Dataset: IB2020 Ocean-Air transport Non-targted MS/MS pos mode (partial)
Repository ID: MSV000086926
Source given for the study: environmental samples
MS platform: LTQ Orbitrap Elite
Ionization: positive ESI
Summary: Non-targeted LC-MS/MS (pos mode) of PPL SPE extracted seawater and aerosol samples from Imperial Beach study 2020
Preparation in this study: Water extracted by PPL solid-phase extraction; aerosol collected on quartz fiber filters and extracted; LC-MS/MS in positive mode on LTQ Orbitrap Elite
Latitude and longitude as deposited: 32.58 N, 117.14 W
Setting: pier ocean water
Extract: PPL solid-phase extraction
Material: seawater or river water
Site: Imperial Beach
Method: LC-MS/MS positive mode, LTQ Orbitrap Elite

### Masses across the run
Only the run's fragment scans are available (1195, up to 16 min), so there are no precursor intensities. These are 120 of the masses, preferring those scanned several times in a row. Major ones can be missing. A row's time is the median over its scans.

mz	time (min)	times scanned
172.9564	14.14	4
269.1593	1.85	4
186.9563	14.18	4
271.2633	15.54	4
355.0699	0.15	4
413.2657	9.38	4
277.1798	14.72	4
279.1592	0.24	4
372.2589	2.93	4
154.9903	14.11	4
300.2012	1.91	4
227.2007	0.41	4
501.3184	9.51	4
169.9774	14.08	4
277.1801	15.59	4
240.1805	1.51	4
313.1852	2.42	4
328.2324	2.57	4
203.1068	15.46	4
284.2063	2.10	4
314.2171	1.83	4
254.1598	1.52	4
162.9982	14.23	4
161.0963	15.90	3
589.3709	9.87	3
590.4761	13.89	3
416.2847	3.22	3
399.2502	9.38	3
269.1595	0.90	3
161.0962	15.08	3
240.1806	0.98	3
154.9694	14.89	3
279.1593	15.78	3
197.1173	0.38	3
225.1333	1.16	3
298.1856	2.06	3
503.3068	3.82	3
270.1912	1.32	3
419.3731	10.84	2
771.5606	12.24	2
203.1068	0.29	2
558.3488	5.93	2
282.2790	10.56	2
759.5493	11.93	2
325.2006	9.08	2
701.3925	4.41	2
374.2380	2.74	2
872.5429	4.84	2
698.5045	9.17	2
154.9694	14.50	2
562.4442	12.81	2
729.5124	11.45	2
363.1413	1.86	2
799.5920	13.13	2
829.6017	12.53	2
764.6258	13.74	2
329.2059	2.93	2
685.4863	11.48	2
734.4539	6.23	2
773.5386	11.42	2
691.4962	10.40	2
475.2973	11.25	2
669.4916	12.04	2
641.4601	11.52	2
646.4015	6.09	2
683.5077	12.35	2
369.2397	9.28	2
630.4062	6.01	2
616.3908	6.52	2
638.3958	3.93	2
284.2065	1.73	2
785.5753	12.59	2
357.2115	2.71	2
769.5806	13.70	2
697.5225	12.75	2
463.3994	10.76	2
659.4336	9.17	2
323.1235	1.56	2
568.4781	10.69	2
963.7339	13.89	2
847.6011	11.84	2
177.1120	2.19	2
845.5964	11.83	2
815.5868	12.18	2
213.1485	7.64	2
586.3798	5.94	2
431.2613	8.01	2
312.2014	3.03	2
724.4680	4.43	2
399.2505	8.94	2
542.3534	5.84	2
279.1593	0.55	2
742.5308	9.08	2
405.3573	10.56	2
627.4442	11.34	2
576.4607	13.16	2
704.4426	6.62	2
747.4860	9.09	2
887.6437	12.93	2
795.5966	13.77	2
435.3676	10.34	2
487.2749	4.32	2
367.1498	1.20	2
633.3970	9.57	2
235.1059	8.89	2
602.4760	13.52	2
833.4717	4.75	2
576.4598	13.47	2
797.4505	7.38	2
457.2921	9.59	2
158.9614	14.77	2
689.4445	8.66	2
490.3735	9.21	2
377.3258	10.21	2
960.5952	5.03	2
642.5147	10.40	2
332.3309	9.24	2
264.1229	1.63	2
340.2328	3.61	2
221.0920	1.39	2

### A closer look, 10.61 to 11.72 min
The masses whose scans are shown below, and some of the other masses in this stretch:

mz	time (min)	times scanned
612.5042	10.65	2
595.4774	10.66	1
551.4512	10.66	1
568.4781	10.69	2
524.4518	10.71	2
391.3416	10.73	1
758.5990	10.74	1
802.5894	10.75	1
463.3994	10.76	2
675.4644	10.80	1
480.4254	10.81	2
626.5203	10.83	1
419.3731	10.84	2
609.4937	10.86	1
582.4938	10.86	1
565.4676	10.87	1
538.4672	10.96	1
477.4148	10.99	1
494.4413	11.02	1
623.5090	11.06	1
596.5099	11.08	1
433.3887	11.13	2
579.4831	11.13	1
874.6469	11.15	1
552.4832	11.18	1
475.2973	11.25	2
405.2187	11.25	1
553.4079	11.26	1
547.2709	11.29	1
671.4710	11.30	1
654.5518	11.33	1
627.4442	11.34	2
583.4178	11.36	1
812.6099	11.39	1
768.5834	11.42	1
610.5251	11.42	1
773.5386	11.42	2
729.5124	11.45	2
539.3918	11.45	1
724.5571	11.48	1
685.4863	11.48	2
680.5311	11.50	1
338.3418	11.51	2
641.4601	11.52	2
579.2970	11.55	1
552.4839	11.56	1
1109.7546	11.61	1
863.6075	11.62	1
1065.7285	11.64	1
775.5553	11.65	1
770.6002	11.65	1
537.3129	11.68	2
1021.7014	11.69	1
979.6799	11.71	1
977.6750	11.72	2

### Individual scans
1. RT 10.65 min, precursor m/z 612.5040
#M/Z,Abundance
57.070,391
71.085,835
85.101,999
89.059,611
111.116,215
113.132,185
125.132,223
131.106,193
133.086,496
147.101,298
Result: Ion C32H70NO9+, likely [M+NH4]+ of C32H66O9; structure open. Likely class: Organooxygen compounds.
Peak assignments: 147.101: C7H15O3+; 131.106: C7H15O2+; 125.132: C9H17+; 113.132: C8H17+; 111.116: C8H15+; 85.101: C6H13+; 71.085: C5H11+; 57.070: C4H9+
Ranked candidates for C32H66O9 [M+NH4]+: CCCCCCCCCCCCCOCC(C)OCC(C)OCC(C)OCCOCCOCCOCCOCCO: 0.16; CCCCCCCCCCCCCOCCOCCOCCOCCOCCOCCOCCOCCOC(C)C: 0.10; CCCCCCCCCCCCCCCCOCCOCCOCCOCCOCCOCCOCCOCCO: 0.06; other: 0.68

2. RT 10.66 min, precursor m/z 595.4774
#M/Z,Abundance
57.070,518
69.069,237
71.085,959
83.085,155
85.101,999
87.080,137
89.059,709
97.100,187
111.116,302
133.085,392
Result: Elutes with scan 1, and together they fit one molecule, C32H66O9, as [M+NH4]+ there and [M+H]+ here. The ion is then C32H67O9+.
Peak assignments: 111.116: C8H15+; 97.100: C7H13+; 87.080: C5H11O+; 85.101: C6H13+; 83.085: C6H11+; 71.085: C5H11+; 69.069: C5H9+; 57.070: C4H9+
Ranked candidates for C32H66O9 [M+H]+: CCCCCCCCCCCCCCCCOCCOCCOCCOCCOCCOCCOCCOCCO: 0.49; other: 0.51

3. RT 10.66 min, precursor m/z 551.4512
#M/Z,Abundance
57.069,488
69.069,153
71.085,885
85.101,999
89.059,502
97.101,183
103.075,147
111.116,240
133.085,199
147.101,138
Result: The ion is C30H63O8+. Likely class: Organooxygen compounds.
Peak assignments: 147.101: C7H15O3+; 111.116: C8H15+; 103.075: C5H11O2+; 97.101: C7H13+; 85.101: C6H13+; 71.085: C5H11+; 69.069: C5H9+; 57.069: C4H9+

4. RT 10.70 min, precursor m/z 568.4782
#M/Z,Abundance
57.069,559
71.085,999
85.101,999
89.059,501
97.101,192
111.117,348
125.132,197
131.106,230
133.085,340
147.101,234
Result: Ion C30H66NO8+, likely [M+NH4]+ of C30H62O8; structure open. Likely class: Organooxygen compounds.
Peak assignments: 147.101: C7H15O3+; 131.106: C7H15O2+; 125.132: C9H17+; 111.117: C8H15+; 97.101: C7H13+; 85.101: C6H13+; 71.085: C5H11+; 57.069: C4H9+
Ranked candidates for C30H62O8 [M+NH4]+: CCCCCCCCCCCCCOCC(C)OCC(C)OCC(C)OCCOCCOCCOCCO: 0.20; CCCCCCCCCCCCCOCCOCCOCCOCCOCCOCCOCCOC(C)C: 0.05; other: 0.75

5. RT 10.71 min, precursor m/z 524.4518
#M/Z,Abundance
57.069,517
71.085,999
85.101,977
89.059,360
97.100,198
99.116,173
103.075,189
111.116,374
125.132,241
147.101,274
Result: Ion C28H62NO7+, likely [M+NH4]+ of C28H58O7; structure open. Likely class: Organooxygen compounds.
Peak assignments: 147.101: C7H15O3+; 125.132: C9H17+; 111.116: C8H15+; 103.075: C5H11O2+; 99.116: C7H15+; 97.100: C7H13+; 85.101: C6H13+; 71.085: C5H11+; 57.069: C4H9+
Ranked candidates for C28H58O7 [M+NH4]+: CCCCCCCCCCCCCOCC(C)OCC(C)OCC(C)OCCOCCOCCO: 0.21; other: 0.79

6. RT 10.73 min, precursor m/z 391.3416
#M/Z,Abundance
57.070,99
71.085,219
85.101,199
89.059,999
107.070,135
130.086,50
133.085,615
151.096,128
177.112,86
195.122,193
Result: [M+H]+ of C22H46O5; a weak lead is 2-[2-[2-(2-tetradecoxyethoxy)ethoxy]ethoxy]ethanol, CCCCCCCCCCCCCCOCCOCCOCCOCCO or something close to it. Likely class: Organooxygen compounds.
Peak assignments: 195.122: C8H19O5+; 151.096: C6H15O4+; 107.070: C4H11O3+; 85.101: C6H13+; 71.085: C5H11+; 57.070: C4H9+

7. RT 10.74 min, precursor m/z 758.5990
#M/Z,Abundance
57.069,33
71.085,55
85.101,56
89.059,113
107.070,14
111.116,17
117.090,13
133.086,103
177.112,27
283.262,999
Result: Tentative composition C39H84NO12+.
Peak assignments: 283.262: C18H35O2+; 89.059: C4H9O2+; 85.101: C6H13+; 71.085: C5H11+

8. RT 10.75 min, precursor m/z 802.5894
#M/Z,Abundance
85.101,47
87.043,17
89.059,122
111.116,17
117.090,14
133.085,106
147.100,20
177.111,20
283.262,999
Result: [M+NH4]+ of C40H80O14; probably CCCCCCCCCCCCCCCC(=O)OCCOCCOCCOCCOCCOCCOCCOCCOCCOCCOCCOCCO or a near isomer. Likely class: Fatty Acyls.
Peak assignments: 283.262: C18H35O2+; 89.059: C4H9O2+; 85.101: C6H13+

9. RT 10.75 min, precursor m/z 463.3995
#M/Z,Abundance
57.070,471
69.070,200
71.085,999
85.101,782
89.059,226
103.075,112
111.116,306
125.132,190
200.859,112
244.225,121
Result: Tentative composition C26H55O6+. This ion alone may not settle the call.
Peak assignments: 125.132: C9H17+; 111.116: C8H15+; 103.075: C5H11O2+; 85.101: C6H13+; 71.085: C5H11+; 69.070: C5H9+; 57.070: C4H9+

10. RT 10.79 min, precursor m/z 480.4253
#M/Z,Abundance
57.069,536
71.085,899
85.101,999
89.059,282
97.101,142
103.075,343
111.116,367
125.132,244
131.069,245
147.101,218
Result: [M+NH4]+ of C26H54O6; a weak lead is CCCCCCCCCCCCCOCC(C)OCC(C)OCC(C)OCCOCCO or something close to it. Likely class: Organooxygen compounds.
Peak assignments: 147.101: C7H15O3+; 131.069: C6H11O3+; 125.132: C9H17+; 111.116: C8H15+; 103.075: C5H11O2+; 97.101: C7H13+; 85.101: C6H13+; 71.085: C5H11+; 57.069: C4H9+
Ranked candidates for C26H54O6 [M+NH4]+: CCCCCCCCCCCCCOCC(C)OCC(C)OCC(C)OCCOCCO: 0.35; CCCCCCCCCCCCCCOCC(C)OCC(C)OCCOCCOCCO: 0.05; other: 0.60

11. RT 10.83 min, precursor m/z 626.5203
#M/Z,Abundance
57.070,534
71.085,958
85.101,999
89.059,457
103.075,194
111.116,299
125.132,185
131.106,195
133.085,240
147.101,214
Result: Ion C33H72NO9+, likely [M+NH4]+ of C33H68O9; structure open. Likely class: Organooxygen compounds.
Peak assignments: 147.101: C7H15O3+; 131.106: C7H15O2+; 125.132: C9H17+; 111.116: C8H15+; 103.075: C5H11O2+; 85.101: C6H13+; 71.085: C5H11+; 57.070: C4H9+
Ranked candidates for C33H68O9 [M+NH4]+: CCCCCCCCCCCCCOCC(C)OCC(C)OCC(C)OCC(C)OCCOCCOCCOCCO: 0.22; CCCCCCCCCCCCCCOCC(C)OCC(C)OCC(C)OCCOCCOCCOCCOCCO: 0.07; CCCCCCCCCCCCOCC(C)OCC(C)OCC(C)OCC(C)OCC(C)OCCOCCOCCO: 0.04; other: 0.67

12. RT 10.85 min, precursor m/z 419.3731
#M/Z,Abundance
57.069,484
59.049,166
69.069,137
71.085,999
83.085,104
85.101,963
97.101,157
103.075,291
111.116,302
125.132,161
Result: Ion C24H51O5+, likely [M+H]+ of C24H50O5; structure open. Likely class: Organooxygen compounds.
Peak assignments: 125.132: C9H17+; 111.116: C8H15+; 103.075: C5H11O2+; 97.101: C7H13+; 85.101: C6H13+; 83.085: C6H11+; 71.085: C5H11+; 69.069: C5H9+; 59.049: C3H7O+; 57.069: C4H9+
Ranked candidates for C24H50O5 [M+H]+: CCCCCCCCCCCCOCC(C)OCC(C)OCC(C)OCC(C)O: 0.09; CCCCCCCCCCCCCOCC(C)OCC(C)OCC(C)OCCO (in silico): 0.03; other: 0.88

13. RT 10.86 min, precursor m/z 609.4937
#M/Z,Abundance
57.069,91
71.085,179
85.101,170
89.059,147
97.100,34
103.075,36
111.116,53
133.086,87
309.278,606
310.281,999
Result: Comes out with scan 11, and together they fit one molecule, C33H68O9, as [M+NH4]+ there and [M+H]+ here. That would make the ion C33H69O9+.
Peak assignments: 309.278: C20H37O2+; 111.116: C8H15+; 85.101: C6H13+; 71.085: C5H11+; 57.069: C4H9+

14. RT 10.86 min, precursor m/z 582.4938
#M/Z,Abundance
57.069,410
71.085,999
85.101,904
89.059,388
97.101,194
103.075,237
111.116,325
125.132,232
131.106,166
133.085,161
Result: Ion C31H68NO8+, likely [M+NH4]+ of C31H64O8; structure open. Likely class: Organooxygen compounds.
Peak assignments: 131.106: C7H15O2+; 125.132: C9H17+; 111.116: C8H15+; 103.075: C5H11O2+; 97.101: C7H13+; 85.101: C6H13+; 71.085: C5H11+; 57.069: C4H9+
Ranked candidates for C31H64O8 [M+NH4]+: CCCCCCCCCCCCCOCC(C)OCC(C)OCC(C)OCC(C)OCCOCCOCCO: 0.11; CCCCCCCCCCCCCOCCOCC(C)OCC(C)OCC(C)OCC(C)OCCOCCO (in silico): 0.09; other: 0.80

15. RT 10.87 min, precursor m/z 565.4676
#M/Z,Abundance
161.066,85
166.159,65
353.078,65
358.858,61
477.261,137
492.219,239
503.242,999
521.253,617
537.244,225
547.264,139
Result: The ion is C31H65O8+. This scan alone may not settle the call.

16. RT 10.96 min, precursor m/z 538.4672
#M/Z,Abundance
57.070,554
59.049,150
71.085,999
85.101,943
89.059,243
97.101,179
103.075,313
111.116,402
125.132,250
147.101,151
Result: Ion C29H64NO7+, likely [M+NH4]+ of C29H60O7; structure open. Likely class: Organooxygen compounds.
Peak assignments: 147.101: C7H15O3+; 125.132: C9H17+; 111.116: C8H15+; 103.075: C5H11O2+; 97.101: C7H13+; 85.101: C6H13+; 71.085: C5H11+; 59.049: C3H7O+; 57.070: C4H9+
Ranked candidates for C29H60O7 [M+NH4]+: CCCCCCCCCCCCCOCC(C)OCC(C)OCC(C)OCC(C)OCCOCCO: 0.25; CCCCCCCCCCCCCCOCC(C)OCC(C)OCC(C)OCCOCCOCCO: 0.04; CCCCCCCCCCCCCCCOCC(C)OCC(C)OCCOCCOCCOCCO: 0.03; other: 0.68

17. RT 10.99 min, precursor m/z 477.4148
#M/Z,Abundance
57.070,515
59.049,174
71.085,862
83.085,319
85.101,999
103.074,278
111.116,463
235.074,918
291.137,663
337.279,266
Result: The ion is C27H57O6+. This ion alone may not settle the call.
Peak assignments: 111.116: C8H15+; 103.074: C5H11O2+; 85.101: C6H13+; 83.085: C6H11+; 71.085: C5H11+; 59.049: C3H7O+; 57.070: C4H9+

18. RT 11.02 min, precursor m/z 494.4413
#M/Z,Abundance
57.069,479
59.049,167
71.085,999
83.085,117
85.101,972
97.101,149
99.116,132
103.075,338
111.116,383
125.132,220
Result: Ion C27H60NO6+, likely [M+NH4]+ of C27H56O6; structure open. Likely class: Organooxygen compounds.
Peak assignments: 125.132: C9H17+; 111.116: C8H15+; 103.075: C5H11O2+; 99.116: C7H15+; 97.101: C7H13+; 85.101: C6H13+; 83.085: C6H11+; 71.085: C5H11+; 59.049: C3H7O+; 57.069: C4H9+

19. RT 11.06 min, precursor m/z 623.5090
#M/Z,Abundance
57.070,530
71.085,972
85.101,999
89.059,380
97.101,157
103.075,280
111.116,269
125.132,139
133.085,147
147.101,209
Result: Ion C34H71O9+, likely [M+H]+ of C34H70O9; structure open. Likely class: Organooxygen compounds.
Peak assignments: 147.101: C7H15O3+; 125.132: C9H17+; 111.116: C8H15+; 103.075: C5H11O2+; 97.101: C7H13+; 85.101: C6H13+; 71.085: C5H11+; 57.070: C4H9+

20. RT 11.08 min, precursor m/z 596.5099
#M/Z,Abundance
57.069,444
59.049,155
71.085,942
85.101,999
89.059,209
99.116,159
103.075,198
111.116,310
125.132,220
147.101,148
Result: [M+NH4]+ of C32H66O8; a weak lead is CCCCCCCCCCCCCOCC(C)OCC(C)OCC(C)OCC(C)OCC(C)OCCOCCO or something close to it. Likely class: Organooxygen compounds.
Peak assignments: 147.101: C7H15O3+; 125.132: C9H17+; 111.116: C8H15+; 103.075: C5H11O2+; 99.116: C7H15+; 85.101: C6H13+; 71.085: C5H11+; 59.049: C3H7O+; 57.069: C4H9+
Ranked candidates for C32H66O8 [M+NH4]+: CCCCCCCCCCCCCOCC(C)OCC(C)OCC(C)OCC(C)OCC(C)OCCOCCO: 0.25; CCCCCCCCCCCCCCOCC(C)OCC(C)OCC(C)OCC(C)OCCOCCOCCO: 0.03; other: 0.72

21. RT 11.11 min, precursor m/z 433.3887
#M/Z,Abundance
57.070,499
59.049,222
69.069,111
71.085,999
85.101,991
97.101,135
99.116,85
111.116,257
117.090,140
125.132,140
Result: Ion C25H53O5+, likely [M+H]+ of C25H52O5; structure open. Likely class: Organooxygen compounds.
Peak assignments: 125.132: C9H17+; 117.090: C6H13O2+; 111.116: C8H15+; 99.116: C7H15+; 97.101: C7H13+; 85.101: C6H13+; 71.085: C5H11+; 69.069: C5H9+; 59.049: C3H7O+; 57.070: C4H9+
Ranked candidates for C25H52O5 [M+H]+: CCCCCCCCCCCCCOCC(C)OCC(C)OCC(C)OCC(C)O (in silico): 0.16; other: 0.84

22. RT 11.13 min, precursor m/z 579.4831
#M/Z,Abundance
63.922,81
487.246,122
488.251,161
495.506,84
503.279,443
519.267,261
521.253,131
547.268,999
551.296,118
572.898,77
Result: The ion is C32H67O8+. This ion alone may not settle the call.

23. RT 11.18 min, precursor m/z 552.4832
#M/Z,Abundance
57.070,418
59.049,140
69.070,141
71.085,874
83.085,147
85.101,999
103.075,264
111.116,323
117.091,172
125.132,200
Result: Ion C30H66NO7+, likely [M+NH4]+ of C30H62O7; structure open. Likely class: Organooxygen compounds.
Peak assignments: 125.132: C9H17+; 117.091: C6H13O2+; 111.116: C8H15+; 103.075: C5H11O2+; 85.101: C6H13+; 83.085: C6H11+; 71.085: C5H11+; 69.070: C5H9+; 59.049: C3H7O+; 57.070: C4H9+
Ranked candidates for C30H62O7 [M+NH4]+: CCCCCCCCCCCCOCC(C)OCC(C)OCC(C)OCC(C)OCC(C)OCC(C)O: 0.38; CCCCCCCCCCCCCCCOCC(C)OCC(C)OCC(C)OCCOCCOCCO: 0.05; other: 0.57

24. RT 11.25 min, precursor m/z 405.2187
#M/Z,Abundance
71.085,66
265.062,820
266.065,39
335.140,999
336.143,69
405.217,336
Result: Ion C23H34O4P+, likely [M+H]+ of C23H33O4P; structure open. Likely class: Organic phosphoric acids and derivatives.
Peak assignments: 405.217: C23H34O4P+ (precursor); 335.140: C18H24O4P+ (C5H10 lost); 265.062: C13H14O4P+; 71.085: C5H11+
Ranked candidates for C23H33O4P [M+H]+: CCC(C)(C)c1ccc(OP(=O)(OC)Oc2ccc(C(C)(C)CC)cc2)cc1 (in silico): 0.17; other: 0.83

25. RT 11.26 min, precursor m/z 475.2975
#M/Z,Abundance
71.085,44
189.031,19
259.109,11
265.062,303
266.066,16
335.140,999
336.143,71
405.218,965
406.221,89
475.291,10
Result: Tentative composition C28H44O4P+. Likely class: Organic phosphoric acids and derivatives.
Peak assignments: 475.291: C28H44O4P+ (precursor); 405.218: C23H34O4P+ (C5H10 lost); 335.140: C18H24O4P+; 265.062: C13H14O4P+; 71.085: C5H11+

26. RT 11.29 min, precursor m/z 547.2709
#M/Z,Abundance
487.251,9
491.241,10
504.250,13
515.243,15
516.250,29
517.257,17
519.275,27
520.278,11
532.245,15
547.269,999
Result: Tentative composition C34H35N4O3+.
Peak assignments: 547.269: C34H35N4O3+ (precursor); 532.245: C33H32N4O3+•; 519.275: C33H35N4O2+ (CO lost); 517.257: C33H33N4O2+ (CH2O lost); 516.250: C33H32N4O2+•; 515.243: C33H31N4O2+ (CH4O lost); 491.241: C31H31N4O2+ (C3H4O lost)
Ranked candidates for C34H34N4O3 [M+H]+: C=CC1=C(C)C2=NC1=CC1=NC(=CC3=C(C)C4=C(O)C5(OC)C(=O)CCC6C(=C5C4=N3)NC(=C2)C6C)C(CC)=C1C: 0.45; other: 0.55

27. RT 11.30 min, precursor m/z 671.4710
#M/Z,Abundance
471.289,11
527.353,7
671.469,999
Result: Ion C35H68NaO10+, likely [M+Na]+ of C35H68O10; structure open.
Peak assignments: 671.469: C35H68NaO10+ (precursor); 527.353: C27H52NaO8+; 471.289: C23H44NaO8+

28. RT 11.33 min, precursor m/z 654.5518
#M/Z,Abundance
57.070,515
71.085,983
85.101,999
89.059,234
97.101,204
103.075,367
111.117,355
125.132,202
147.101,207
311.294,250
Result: Tentative composition C35H76NO9+. Likely class: Organooxygen compounds.
Peak assignments: 311.294: C20H39O2+; 147.101: C7H15O3+; 125.132: C9H17+; 111.117: C8H15+; 103.075: C5H11O2+; 97.101: C7H13+; 85.101: C6H13+; 71.085: C5H11+; 57.070: C4H9+

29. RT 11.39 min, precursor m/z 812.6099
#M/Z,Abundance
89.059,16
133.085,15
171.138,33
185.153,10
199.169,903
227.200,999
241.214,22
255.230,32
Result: [M+NH4]+ of C42H82O13; probably CCCCCCCCCCCC(=O)OCCOCCOCCOCCOCCOCCOCCOCCOCCOCCOC(=O)CCCCCCCCC or a near isomer. Likely class: Glycerolipids.
Peak assignments: 227.200: C14H27O2+; 199.169: C12H23O2+

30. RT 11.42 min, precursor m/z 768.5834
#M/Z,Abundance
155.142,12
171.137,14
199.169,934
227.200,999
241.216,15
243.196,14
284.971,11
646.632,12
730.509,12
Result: [M+NH4]+ of C40H78O12; probably CCCCCCCCCCCC(=O)OCCOCCOCCOCCOCCOCCOCCOCCOCCOC(=O)CCCCCCCCC or a near isomer. Likely class: Glycerolipids.
Peak assignments: 227.200: C14H27O2+; 199.169: C12H23O2+

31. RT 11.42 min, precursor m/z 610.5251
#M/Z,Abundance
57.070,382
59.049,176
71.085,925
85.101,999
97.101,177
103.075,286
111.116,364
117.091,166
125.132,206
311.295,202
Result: Ion C33H72NO8+, likely [M+NH4]+ of C33H68O8; structure open. Likely class: Organooxygen compounds.
Peak assignments: 125.132: C9H17+; 117.091: C6H13O2+; 111.116: C8H15+; 103.075: C5H11O2+; 97.101: C7H13+; 85.101: C6H13+; 71.085: C5H11+; 59.049: C3H7O+; 57.070: C4H9+
Ranked candidates for C33H68O8 [M+NH4]+: CCCCCCCCCCCCCCCOCC(C)OCC(C)OCC(C)OCC(C)OCCOCCOCCO: 0.20; CCCCCCCCCCCCCCOCC(C)OCC(C)OCC(C)OCC(C)OCC(C)OCCOCCO: 0.11; other: 0.69

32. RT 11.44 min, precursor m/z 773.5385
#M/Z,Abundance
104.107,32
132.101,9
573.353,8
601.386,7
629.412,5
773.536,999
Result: Comes out with scan 30, and together they fit one molecule, C40H78O12, as [M+NH4]+ there and [M+Na]+ here. That would make the ion C40H78NaO12+.

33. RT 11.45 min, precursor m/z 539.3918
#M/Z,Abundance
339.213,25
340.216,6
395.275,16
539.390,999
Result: Tentative composition C29H56NaO7+.
Peak assignments: 539.390: C29H56NaO7+ (precursor); 395.275: C21H40NaO5+; 339.213: C17H32NaO5+

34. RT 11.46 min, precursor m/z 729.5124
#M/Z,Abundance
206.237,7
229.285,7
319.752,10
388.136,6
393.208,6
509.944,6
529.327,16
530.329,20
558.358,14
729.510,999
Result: Tentative composition C38H74NaO11+. This ion alone may not settle the call.

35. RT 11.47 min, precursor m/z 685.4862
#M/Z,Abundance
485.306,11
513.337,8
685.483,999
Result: Ion C36H70NaO10+, likely [M+Na]+ of C36H70O10; structure open.
Peak assignments: 685.483: C36H70NaO10+ (precursor); 513.337: C26H50NaO8+; 485.306: C24H46NaO8+
Ranked candidates for C36H70O10 [M+Na]+: CCCCCCCCCCCC(=O)OCCOCCOCCOCCOCCOCCOCCOC(=O)CCCCCCCCC: 0.46; other: 0.54

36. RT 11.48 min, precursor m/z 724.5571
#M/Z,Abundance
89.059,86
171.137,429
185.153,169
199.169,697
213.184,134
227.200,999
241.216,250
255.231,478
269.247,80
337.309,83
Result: [M+NH4]+ of C38H74O11; a weak lead is CCCCCCCCCCCC(=O)OCCOCCOCCOCCOCCOCCOCCOCCOC(=O)CCCCCCCCC or something close to it.
Peak assignments: 337.309: C22H41O2+; 269.247: C17H33O2+; 255.231: C16H31O2+; 241.216: C15H29O2+; 227.200: C14H27O2+; 213.184: C13H25O2+; 199.169: C12H23O2+; 185.153: C11H21O2+; 171.137: C10H19O2+

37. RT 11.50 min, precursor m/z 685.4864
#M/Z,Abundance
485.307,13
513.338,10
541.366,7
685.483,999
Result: Ion C36H70NaO10+, likely [M+Na]+ of C36H70O10; structure open. This scan alone may not settle the call.
Peak assignments: 685.483: C36H70NaO10+ (precursor); 513.338: C26H50NaO8+; 485.307: C24H46NaO8+
Ranked candidates for C36H70O10 [M+Na]+: CCCCCCCCCCCC(=O)OCCOCCOCCOCCOCCOCCOCCOC(=O)CCCCCCCCC: 0.29; other: 0.71

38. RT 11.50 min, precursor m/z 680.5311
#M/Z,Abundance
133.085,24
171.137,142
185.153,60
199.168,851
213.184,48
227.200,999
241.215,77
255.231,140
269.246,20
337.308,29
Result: Elutes with scan 35, and together they fit one molecule, C36H70O10, as [M+Na]+ there and [M+NH4]+ here. That would make the ion C36H74NO10+.
Peak assignments: 255.231: C16H31O2+; 241.215: C15H29O2+; 227.200: C14H27O2+; 213.184: C13H25O2+; 199.168: C12H23O2+; 185.153: C11H21O2+; 171.137: C10H19O2+
Ranked candidates for C36H70O10 [M+NH4]+: CCCCCCCCCCCC(=O)OCCOCCOCCOCCOCCOCCOCCOC(=O)CCCCCCCCC: 0.50; CCCCCCCCCCCCCC(=O)OCCOCCOCCOCCOCCOCCOCCOC(=O)CCCCCCC (in silico): 0.06; other: 0.44

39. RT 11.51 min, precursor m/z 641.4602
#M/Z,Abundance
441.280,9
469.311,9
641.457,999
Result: Ion C34H66NaO9+, likely [M+Na]+ of C34H66O9; structure open.
Peak assignments: 641.457: C34H66NaO9+ (precursor); 469.311: C24H46NaO7+; 441.280: C22H42NaO7+
Ranked candidates for C34H66O9 [M+Na]+: CCCCCCCCCCCC(=O)OCCOCCOCCOCCOCCOCCOC(=O)CCCCCCCCC: 0.43; other: 0.57

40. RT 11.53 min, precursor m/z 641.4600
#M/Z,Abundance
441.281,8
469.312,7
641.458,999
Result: Ion C34H66NaO9+, likely [M+Na]+ of C34H66O9; structure open.
Peak assignments: 641.458: C34H66NaO9+ (precursor); 469.312: C24H46NaO7+; 441.281: C22H42NaO7+
Ranked candidates for C34H66O9 [M+Na]+: CCCCCCCCCCCC(=O)OCCOCCOCCOCCOCCOCCOC(=O)CCCCCCCCC: 0.43; other: 0.57

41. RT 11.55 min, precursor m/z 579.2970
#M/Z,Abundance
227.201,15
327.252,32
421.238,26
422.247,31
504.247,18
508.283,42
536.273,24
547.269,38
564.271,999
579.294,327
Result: Ion C35H39N4O4+, likely [M+H]+ of C35H38N4O4; structure open.
Peak assignments: 579.294: C35H39N4O4+ (precursor); 564.271: C34H36N4O4+•; 508.283: C34H38NO3+ (CHN3O lost)
Ranked candidates for C35H38N4O4 [M+H]+: CCC1=C(C)C2=NC1=CC1=C(C)C3=C(O)CC(=C4NC(=C(C)C5=NC(=C2)C(C(C)=O)=C5C)C(C)C4CCC(=O)OC)C3=N1: 0.14; CCC(O)=C1C2=NC(=C1C)C=C1NC(=C3CC(=O)C4=C(C)C(=CC5=NC(=C2)C(C)=C5CC)N=C34)C(CCC(=O)OC)C1C: 0.09; other: 0.77

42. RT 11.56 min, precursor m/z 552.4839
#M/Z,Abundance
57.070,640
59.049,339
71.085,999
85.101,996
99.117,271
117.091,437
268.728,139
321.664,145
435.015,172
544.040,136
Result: Ion C30H66NO7+, likely [M+NH4]+ of C30H62O7; structure open. Likely class: Organooxygen compounds.
Peak assignments: 117.091: C6H13O2+; 99.117: C7H15+; 85.101: C6H13+; 71.085: C5H11+; 59.049: C3H7O+; 57.070: C4H9+
Ranked candidates for C30H62O7 [M+NH4]+: CCCCCCCCCCCCOCC(C)OCC(C)OCC(C)OCC(C)OCC(C)OCC(C)O: 0.38; CCCCCCCCCCCCCCCOCC(C)OCC(C)OCC(C)OCCOCCOCCO: 0.05; other: 0.57

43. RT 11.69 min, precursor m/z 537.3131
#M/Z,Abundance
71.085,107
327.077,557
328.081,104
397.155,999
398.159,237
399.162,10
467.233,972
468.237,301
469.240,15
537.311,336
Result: [M+H]+ of C33H45O4P; a weak lead is tris[4-(2-methylbutan-2-yl)phenyl] phosphate, CCC(C)(C)c1ccc(OP(=O)(Oc2ccc(C(C)(C)CC)cc2)Oc2ccc(C(C)(C)CC)cc2)cc1 or something close to it.
Peak assignments: 537.311: C33H46O4P+ (precursor); 467.233: C28H36O4P+ (C5H10 lost); 397.155: C23H26O4P+; 327.077: C18H16O4P+; 71.085: C5H11+
Ranked candidates for C33H45O4P [M+H]+: tris[4-(2-methylbutan-2-yl)phenyl] phosphate, CCC(C)(C)c1ccc(OP(=O)(Oc2ccc(C(C)(C)CC)cc2)Oc2ccc(C(C)(C)CC)cc2)cc1: 0.42; tris[2-(2-methylbutan-2-yl)phenyl] phosphate, CCC(C)(C)c1ccccc1OP(=O)(Oc1ccccc1C(C)(C)CC)Oc1ccccc1C(C)(C)CC: 0.10; other: 0.48

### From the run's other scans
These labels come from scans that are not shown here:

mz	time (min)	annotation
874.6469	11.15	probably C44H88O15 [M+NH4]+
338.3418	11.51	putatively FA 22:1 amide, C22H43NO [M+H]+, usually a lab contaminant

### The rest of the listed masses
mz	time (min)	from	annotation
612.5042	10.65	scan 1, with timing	probably [M+NH4]+ of the molecule that gives 595.4774 (C32H66O9)
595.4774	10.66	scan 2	probably C32H66O9 [M+H]+
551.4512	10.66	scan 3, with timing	probably [M+H]+ of the molecule that gives 568.4781 (C30H62O8), in a PEG-type series, so probably a contaminant
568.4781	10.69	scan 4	probably C30H62O8 [M+NH4]+, in a PEG-type series, so probably a contaminant
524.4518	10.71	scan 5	probably C28H58O7 [M+NH4]+, in a PEG-type series, so probably a contaminant
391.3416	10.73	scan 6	tentatively 2-[2-[2-(2-tetradecoxyethoxy)ethoxy]ethoxy]ethanol or an isomer, C22H46O5 [M+H]+, usually a lab contaminant
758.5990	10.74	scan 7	tentatively C39H84NO12+
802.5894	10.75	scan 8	likely CCCCCCCCCCCCCCCC(=O)OCCOCCOCCOCCOCCOCCOCCOCCOCCOCCOCCOCCO or an isomer, C40H80O14 [M+NH4]+, usually a lab contaminant
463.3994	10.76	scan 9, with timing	probably [M+H]+ of the molecule that gives 480.4254 (tentatively CCCCCCCCCCCCCOCC(C)OCC(C)OCC(C)OCCOCCO or an isomer), usually a lab contaminant
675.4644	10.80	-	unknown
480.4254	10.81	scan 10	tentatively CCCCCCCCCCCCCOCC(C)OCC(C)OCC(C)OCCOCCO or an isomer, C26H54O6 [M+NH4]+, usually a lab contaminant
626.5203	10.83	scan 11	probably C33H68O9 [M+NH4]+
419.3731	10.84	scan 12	probably C24H50O5 [M+H]+
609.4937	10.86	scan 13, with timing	probably [M+H]+ of the molecule that gives 626.5203 (C33H68O9)
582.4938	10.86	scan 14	probably C31H64O8 [M+NH4]+
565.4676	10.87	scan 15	probably C31H65O8+
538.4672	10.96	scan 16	probably C29H60O7 [M+NH4]+
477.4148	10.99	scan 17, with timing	probably [M+H]+ of the molecule that gives 494.4413 (C27H56O6)
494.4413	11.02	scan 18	probably C27H56O6 [M+NH4]+
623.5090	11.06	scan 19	probably C34H70O9 [M+H]+
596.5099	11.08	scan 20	tentatively CCCCCCCCCCCCCOCC(C)OCC(C)OCC(C)OCC(C)OCC(C)OCCOCCO or an isomer, C32H66O8 [M+NH4]+, usually a lab contaminant
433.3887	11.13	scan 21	probably C25H52O5 [M+H]+
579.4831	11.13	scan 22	probably C32H67O8+
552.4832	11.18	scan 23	probably C30H62O7 [M+NH4]+
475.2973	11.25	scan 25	tentatively C28H44O4P+
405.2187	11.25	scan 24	probably C23H33O4P [M+H]+
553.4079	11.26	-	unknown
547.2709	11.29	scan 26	tentatively C34H35N4O3+
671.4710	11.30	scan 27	probably C35H68O10 [M+Na]+
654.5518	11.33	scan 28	tentatively C35H76NO9+
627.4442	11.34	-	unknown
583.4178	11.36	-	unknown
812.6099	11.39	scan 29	likely CCCCCCCCCCCC(=O)OCCOCCOCCOCCOCCOCCOCCOCCOCCOCCOC(=O)CCCCCCCCC or an isomer, C42H82O13 [M+NH4]+, usually a lab contaminant
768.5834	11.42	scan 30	likely CCCCCCCCCCCC(=O)OCCOCCOCCOCCOCCOCCOCCOCCOCCOC(=O)CCCCCCCCC or an isomer, C40H78O12 [M+NH4]+, usually a lab contaminant
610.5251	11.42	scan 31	probably C33H68O8 [M+NH4]+
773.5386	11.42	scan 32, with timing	probably [M+Na]+ of the molecule that gives 768.5834 (C40H78O12), usually a lab contaminant
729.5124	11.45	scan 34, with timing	probably [M+Na]+ of the molecule that gives 724.5571 (C38H74O11), usually a lab contaminant
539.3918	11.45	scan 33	tentatively C29H56NaO7+
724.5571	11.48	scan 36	tentatively CCCCCCCCCCCC(=O)OCCOCCOCCOCCOCCOCCOCCOCCOC(=O)CCCCCCCCC or an isomer, C38H74O11 [M+NH4]+, usually a lab contaminant
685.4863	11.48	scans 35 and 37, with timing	probably [M+Na]+ of the molecule that gives 680.5311 (C36H70O10)
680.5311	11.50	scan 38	probably C36H70O10 [M+NH4]+
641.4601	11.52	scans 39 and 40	probably C34H66O9 [M+Na]+
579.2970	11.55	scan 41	probably C35H38N4O4 [M+H]+
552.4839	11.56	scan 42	probably C30H62O7 [M+NH4]+
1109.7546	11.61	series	likely an ethoxylated polymer, in a series 44.026 Da apart in neutral mass
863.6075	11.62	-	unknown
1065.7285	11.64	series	likely an ethoxylated polymer, in a series 44.026 Da apart in neutral mass
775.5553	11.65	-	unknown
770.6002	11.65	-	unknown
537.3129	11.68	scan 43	tentatively tris[4-(2-methylbutan-2-yl)phenyl] phosphate or an isomer, C33H45O4P [M+H]+, usually a lab contaminant
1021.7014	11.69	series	likely an ethoxylated polymer, in a series 44.026 Da apart in neutral mass
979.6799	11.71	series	likely an ethoxylated polymer, in a series 44.026 Da apart in neutral mass
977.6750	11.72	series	likely an ethoxylated polymer, in a series 44.026 Da apart in neutral mass

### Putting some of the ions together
- At 10.66 min, 2 masses probably come from one molecule, C32H66O9: 595.4774 [M+H]+ and 612.5042 [M+NH4]+.
- At 10.69 min, 2 masses probably come from one molecule, C30H62O8, in a PEG-type series, so probably a contaminant: 568.4781 [M+NH4]+ and 551.4512 [M+H]+.
- At 10.81 min, 2 masses probably come from one molecule, tentatively CCCCCCCCCCCCCOCC(C)OCC(C)OCC(C)OCCOCCO or an isomer (C26H54O6), usually a lab contaminant: 480.4254 [M+NH4]+ and 463.3994 [M+H]+.
- At 10.83 min, 2 masses probably come from one molecule, C33H68O9: 626.5203 [M+NH4]+ and 609.4937 [M+H]+.
- At 11.02 min, 2 masses probably come from one molecule, C27H56O6: 494.4413 [M+NH4]+ and 477.4148 [M+H]+.
- At 11.42 min, 2 masses probably come from one molecule, likely CCCCCCCCCCCC(=O)OCCOCCOCCOCCOCCOCCOCCOCCOCCOC(=O)CCCCCCCCC or an isomer (C40H78O12), usually a lab contaminant: 768.5834 [M+NH4]+ and 773.5386 [M+Na]+.
- At 11.48 min, 2 masses probably come from one molecule, tentatively CCCCCCCCCCCC(=O)OCCOCCOCCOCCOCCOCCOCCOCCOC(=O)CCCCCCCCC or an isomer (C38H74O11), usually a lab contaminant: 724.5571 [M+NH4]+ and 729.5124 [M+Na]+.
- At 11.50 min, 2 masses probably come from one molecule, C36H70O10: 680.5311 [M+NH4]+ and 685.4863 [M+Na]+.